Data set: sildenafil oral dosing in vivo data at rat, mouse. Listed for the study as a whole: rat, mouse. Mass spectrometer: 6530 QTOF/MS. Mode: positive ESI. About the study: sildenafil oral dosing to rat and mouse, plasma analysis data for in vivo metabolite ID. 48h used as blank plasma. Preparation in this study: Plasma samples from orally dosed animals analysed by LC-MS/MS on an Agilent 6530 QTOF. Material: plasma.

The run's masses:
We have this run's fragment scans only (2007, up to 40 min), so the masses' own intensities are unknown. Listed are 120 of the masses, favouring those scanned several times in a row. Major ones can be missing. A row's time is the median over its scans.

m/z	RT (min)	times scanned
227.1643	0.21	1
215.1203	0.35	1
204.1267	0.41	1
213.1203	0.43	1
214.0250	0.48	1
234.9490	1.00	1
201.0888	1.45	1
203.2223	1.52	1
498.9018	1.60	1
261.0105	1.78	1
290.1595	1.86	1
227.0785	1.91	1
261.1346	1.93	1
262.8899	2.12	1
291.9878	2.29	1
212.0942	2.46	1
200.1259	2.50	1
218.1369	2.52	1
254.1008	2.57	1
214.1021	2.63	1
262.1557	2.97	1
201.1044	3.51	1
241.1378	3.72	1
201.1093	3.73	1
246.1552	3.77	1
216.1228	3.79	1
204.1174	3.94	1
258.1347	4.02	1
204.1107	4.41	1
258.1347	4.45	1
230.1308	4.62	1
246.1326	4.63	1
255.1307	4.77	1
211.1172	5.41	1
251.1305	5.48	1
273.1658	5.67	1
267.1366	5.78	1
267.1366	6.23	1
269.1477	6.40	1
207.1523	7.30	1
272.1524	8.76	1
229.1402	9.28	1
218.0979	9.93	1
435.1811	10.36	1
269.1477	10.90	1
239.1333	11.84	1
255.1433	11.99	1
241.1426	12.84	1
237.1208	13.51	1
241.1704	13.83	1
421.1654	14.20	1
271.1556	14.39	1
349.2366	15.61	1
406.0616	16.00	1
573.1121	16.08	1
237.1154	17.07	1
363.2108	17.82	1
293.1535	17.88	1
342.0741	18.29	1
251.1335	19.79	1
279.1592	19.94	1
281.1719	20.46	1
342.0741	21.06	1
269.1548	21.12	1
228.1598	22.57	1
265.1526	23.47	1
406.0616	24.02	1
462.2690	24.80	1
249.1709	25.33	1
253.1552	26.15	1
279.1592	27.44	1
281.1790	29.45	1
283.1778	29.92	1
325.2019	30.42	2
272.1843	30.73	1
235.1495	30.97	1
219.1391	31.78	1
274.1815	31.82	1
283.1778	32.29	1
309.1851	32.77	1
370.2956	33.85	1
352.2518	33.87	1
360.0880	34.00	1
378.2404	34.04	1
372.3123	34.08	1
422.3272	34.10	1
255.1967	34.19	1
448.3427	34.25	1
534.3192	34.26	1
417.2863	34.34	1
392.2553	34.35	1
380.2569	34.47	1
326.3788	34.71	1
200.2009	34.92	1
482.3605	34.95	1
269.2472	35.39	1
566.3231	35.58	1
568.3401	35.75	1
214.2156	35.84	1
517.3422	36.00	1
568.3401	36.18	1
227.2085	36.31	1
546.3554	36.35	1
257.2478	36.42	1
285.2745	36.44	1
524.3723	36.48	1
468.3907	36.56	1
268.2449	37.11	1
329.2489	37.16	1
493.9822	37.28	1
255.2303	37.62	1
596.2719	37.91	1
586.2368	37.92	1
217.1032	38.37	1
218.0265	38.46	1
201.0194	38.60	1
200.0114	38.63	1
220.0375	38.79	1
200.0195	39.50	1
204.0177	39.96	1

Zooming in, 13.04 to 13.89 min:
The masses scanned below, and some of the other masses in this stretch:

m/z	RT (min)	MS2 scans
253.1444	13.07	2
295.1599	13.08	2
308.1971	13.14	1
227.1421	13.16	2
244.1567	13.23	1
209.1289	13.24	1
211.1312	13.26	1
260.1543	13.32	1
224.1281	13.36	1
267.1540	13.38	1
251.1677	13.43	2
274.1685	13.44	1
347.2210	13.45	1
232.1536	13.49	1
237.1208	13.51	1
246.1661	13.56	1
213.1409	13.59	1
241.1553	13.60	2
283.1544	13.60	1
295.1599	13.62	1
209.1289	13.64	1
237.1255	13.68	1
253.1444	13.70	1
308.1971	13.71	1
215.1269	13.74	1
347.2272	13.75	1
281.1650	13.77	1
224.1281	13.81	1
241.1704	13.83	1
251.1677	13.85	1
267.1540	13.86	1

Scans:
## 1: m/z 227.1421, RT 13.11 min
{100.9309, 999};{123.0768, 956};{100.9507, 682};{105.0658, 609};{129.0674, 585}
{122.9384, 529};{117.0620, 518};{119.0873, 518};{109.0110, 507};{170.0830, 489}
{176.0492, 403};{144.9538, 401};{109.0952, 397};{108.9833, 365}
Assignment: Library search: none. Formula: undetermined.

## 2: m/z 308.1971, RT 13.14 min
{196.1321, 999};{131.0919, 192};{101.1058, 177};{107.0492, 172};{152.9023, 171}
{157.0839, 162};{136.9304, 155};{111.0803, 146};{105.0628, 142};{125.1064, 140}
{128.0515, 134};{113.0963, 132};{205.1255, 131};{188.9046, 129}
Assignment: Ion formula probably C16H26N3O3+. This scan alone may not settle the call.

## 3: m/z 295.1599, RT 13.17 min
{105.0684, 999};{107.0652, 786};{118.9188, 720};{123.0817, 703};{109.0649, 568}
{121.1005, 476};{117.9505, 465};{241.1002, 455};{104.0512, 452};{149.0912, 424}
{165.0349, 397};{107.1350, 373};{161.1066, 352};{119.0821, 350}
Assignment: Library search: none. Formula: undetermined. By mass alone: 161.1066 C10H13N2+.

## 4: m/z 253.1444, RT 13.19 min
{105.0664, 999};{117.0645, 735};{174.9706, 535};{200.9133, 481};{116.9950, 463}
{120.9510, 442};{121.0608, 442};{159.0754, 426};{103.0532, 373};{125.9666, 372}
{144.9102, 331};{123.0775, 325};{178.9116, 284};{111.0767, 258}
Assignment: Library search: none. Formula: undetermined.

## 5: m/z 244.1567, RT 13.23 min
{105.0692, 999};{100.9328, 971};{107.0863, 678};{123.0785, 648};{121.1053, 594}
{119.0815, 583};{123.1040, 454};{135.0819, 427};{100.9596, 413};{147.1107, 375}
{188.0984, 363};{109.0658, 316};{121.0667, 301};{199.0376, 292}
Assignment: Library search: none. Formula: undetermined. By mass alone: 107.0863 C8H11+.

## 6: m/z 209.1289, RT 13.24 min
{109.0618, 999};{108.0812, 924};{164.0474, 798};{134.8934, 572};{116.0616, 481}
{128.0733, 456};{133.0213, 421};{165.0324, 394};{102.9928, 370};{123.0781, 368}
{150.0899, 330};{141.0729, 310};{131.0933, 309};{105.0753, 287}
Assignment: Ion formula probably C11H17N2O2+. This scan alone may not settle the call. Some main peaks are unassigned, so the spectrum may be mixed.

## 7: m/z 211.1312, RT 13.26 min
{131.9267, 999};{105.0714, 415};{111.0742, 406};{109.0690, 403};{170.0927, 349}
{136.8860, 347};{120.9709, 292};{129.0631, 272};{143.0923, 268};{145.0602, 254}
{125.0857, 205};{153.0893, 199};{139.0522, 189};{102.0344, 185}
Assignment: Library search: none. Formula: undetermined. By mass alone: 143.0923 C5H11N4O+.

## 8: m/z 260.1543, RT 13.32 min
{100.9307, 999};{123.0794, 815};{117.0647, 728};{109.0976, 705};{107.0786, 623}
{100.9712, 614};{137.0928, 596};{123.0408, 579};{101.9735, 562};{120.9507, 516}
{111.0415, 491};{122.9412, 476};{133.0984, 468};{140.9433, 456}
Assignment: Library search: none. Formula: undetermined.

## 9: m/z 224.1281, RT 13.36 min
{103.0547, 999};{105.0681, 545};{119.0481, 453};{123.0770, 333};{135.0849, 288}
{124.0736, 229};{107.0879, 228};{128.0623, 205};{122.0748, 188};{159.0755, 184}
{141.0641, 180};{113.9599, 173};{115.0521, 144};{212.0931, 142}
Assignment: Composition C12H18NO3+; not identified further. Some main peaks are unassigned, so the spectrum may be mixed.

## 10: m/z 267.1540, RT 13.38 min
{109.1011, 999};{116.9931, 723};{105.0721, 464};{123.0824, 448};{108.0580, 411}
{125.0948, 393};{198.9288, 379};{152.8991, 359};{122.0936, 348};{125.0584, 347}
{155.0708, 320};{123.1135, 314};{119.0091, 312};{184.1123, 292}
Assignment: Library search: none. Formula: undetermined. By mass alone: 109.1011 C8H13+.

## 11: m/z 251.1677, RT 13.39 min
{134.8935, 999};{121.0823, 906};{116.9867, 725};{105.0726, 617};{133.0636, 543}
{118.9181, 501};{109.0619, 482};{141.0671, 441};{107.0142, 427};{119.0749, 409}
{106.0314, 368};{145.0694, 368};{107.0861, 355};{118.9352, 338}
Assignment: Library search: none. Formula: undetermined.

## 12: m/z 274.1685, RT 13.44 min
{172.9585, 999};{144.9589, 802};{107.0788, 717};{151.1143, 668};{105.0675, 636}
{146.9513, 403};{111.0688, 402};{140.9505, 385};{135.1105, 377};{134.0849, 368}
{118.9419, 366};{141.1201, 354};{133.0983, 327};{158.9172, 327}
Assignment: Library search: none. Formula: undetermined.

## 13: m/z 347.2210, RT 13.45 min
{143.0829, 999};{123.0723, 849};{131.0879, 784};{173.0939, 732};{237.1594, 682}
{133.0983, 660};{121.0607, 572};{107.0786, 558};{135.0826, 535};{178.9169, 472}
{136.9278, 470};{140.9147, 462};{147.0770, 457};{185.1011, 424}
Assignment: Ion formula probably C21H31O4+. Some main peaks are unassigned, so the spectrum may be mixed.

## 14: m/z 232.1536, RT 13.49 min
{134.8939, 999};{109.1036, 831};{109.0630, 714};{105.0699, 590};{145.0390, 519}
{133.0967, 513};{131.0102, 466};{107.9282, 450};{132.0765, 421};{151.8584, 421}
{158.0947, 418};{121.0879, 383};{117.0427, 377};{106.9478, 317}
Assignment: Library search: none. Formula: undetermined.

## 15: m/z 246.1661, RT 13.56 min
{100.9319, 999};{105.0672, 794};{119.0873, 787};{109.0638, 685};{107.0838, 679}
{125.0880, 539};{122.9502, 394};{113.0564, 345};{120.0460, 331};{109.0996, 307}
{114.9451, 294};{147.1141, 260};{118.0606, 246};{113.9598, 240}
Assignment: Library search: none. Formula: undetermined.

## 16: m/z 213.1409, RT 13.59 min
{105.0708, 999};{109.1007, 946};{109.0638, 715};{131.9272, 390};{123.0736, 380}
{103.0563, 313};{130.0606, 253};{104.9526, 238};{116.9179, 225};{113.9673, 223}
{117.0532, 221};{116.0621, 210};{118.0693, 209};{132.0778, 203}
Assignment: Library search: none. Formula: undetermined. By mass alone: 109.1007 C8H13+, 105.0708 C8H9+.

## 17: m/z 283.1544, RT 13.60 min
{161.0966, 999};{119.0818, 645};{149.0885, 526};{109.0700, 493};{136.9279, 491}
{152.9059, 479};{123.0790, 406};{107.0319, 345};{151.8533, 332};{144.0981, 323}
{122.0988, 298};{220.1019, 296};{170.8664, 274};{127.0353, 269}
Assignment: Ion formula probably C15H23O5+. Some main peaks are unassigned, so the spectrum may be mixed.

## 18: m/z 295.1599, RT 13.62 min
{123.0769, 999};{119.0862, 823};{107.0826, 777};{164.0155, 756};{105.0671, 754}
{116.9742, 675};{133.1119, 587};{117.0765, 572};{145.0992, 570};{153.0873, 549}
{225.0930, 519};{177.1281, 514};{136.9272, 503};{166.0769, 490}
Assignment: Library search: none. Formula: undetermined.

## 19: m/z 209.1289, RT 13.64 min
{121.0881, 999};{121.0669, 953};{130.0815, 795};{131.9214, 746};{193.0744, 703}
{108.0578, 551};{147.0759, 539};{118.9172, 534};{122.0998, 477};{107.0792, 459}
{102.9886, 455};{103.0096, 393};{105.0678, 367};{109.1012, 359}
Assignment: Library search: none. Formula: undetermined. By mass alone: 109.1012 C8H13+.

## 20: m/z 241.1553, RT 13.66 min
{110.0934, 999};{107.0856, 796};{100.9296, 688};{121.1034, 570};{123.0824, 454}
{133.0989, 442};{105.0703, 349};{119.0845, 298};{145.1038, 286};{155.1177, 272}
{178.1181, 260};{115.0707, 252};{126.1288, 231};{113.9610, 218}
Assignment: Ion formula probably C12H21N2O3+. This scan alone may not settle the call. Some main peaks are unassigned, so the spectrum may be mixed.

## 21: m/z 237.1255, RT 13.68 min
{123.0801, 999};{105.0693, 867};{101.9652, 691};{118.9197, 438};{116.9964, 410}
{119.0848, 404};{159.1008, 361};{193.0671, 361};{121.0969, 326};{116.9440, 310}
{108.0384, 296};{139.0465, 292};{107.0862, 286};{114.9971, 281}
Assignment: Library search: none. Formula: undetermined. By mass alone: 121.0969 C4H13N2O2+, 119.0848 C9H11+, 107.0862 C8H11+, 105.0693 C8H9+.

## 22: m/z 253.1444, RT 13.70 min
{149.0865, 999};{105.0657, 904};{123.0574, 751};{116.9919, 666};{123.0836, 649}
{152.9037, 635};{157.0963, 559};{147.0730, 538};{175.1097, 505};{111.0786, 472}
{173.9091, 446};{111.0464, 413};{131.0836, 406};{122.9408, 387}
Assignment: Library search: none. Formula: undetermined. By mass alone: 105.0657 C3H9N2O2+.

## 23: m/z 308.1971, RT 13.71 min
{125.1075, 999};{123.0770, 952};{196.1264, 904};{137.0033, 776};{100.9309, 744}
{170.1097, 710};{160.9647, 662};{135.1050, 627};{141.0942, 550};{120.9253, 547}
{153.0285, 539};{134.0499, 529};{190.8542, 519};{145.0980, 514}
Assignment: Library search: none. Formula: undetermined. By mass alone: 125.1075 C7H13N2+.

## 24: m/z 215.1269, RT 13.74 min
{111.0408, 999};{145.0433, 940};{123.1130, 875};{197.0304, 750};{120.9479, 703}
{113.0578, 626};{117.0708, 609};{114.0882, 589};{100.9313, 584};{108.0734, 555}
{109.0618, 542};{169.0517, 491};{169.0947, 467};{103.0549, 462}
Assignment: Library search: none. Formula: undetermined.

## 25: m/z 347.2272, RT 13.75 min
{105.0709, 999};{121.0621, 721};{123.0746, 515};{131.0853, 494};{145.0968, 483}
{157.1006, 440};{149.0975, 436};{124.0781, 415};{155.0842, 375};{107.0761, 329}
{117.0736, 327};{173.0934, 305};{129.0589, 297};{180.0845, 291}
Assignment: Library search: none. Formula: undetermined. By mass alone: 145.0968 C6H13N2O2+, 131.0853 C10H11+.

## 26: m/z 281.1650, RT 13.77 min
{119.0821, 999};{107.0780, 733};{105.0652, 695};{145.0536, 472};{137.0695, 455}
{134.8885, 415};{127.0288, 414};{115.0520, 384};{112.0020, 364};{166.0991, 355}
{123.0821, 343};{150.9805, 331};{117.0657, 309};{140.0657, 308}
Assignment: Ion formula probably C18H21N2O+. Some main peaks are unassigned, so the spectrum may be mixed.

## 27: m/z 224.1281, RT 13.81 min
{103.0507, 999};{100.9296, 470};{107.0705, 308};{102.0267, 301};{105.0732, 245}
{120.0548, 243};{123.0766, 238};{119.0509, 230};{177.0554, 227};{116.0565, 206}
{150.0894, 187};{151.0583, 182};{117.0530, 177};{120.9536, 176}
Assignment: Ion formula probably C12H18NO3+. Some main peaks are unassigned, so the spectrum may be mixed.

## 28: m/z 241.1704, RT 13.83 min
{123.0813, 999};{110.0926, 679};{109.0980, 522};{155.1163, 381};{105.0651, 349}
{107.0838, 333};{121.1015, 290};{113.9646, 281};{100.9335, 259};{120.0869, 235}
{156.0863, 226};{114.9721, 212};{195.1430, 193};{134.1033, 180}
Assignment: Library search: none. Formula: undetermined. By mass alone: 121.1015 C9H13+.

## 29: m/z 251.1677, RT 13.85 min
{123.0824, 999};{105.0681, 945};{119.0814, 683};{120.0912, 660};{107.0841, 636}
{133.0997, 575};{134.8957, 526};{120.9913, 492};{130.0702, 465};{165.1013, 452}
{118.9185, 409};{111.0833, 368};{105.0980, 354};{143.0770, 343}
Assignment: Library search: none. Formula: undetermined.

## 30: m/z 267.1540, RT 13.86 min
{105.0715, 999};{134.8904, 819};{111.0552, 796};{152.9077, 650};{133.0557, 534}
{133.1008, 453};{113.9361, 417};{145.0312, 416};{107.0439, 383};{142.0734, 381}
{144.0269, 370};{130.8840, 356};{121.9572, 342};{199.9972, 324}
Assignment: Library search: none. Formula: undetermined. By mass alone: 133.1008 C10H13+, 111.0552 C5H7N2O+.

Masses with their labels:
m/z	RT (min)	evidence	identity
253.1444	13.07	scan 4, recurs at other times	unknown (perhaps background, or a peak's tail)
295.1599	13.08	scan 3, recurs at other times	unknown (perhaps background, or a peak's tail)
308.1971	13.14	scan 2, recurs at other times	tentatively C16H26N3O3+ (perhaps background, or a peak's tail)
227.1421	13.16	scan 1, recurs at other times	unknown (perhaps background, or a peak's tail)
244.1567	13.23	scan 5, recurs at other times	unknown (perhaps background, or a peak's tail)
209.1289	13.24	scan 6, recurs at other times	tentatively C11H17N2O2+ (the spectrum may be mixed) (perhaps background, or a peak's tail)
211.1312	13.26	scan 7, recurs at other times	unknown (perhaps background, or a peak's tail)
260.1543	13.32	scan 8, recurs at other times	unknown (perhaps background, or a peak's tail)
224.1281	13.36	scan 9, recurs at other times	probably C12H18NO3+ (the spectrum may be mixed) (perhaps background, or a peak's tail)
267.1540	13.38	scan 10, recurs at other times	unknown (perhaps background, or a peak's tail)
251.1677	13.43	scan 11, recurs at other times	unknown (perhaps background, or a peak's tail)
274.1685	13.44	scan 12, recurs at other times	unknown (perhaps background, or a peak's tail)
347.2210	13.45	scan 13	tentatively C21H31O4+ (the spectrum may be mixed)
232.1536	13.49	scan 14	unknown
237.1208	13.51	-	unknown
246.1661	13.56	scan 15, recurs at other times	unknown (perhaps background, or a peak's tail)
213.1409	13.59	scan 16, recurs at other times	unknown (perhaps background, or a peak's tail)
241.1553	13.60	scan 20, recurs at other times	tentatively C12H21N2O3+ (the spectrum may be mixed) (perhaps background, or a peak's tail)
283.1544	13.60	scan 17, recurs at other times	tentatively C15H23O5+ (the spectrum may be mixed) (perhaps background, or a peak's tail)
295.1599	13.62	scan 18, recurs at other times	unknown (perhaps background, or a peak's tail)
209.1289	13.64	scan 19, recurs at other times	unknown (perhaps background, or a peak's tail)
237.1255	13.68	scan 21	unknown
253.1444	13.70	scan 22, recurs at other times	unknown (perhaps background, or a peak's tail)
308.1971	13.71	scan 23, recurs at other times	unknown (perhaps background, or a peak's tail)
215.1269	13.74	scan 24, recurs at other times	unknown (perhaps background, or a peak's tail)
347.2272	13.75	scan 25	unknown
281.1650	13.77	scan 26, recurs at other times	tentatively C18H21N2O+ (the spectrum may be mixed) (perhaps background, or a peak's tail)
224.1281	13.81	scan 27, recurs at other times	tentatively C12H18NO3+ (the spectrum may be mixed) (perhaps background, or a peak's tail)
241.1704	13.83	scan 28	unknown
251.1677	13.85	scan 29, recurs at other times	unknown (perhaps background, or a peak's tail)
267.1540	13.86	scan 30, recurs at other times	unknown (perhaps background, or a peak's tail)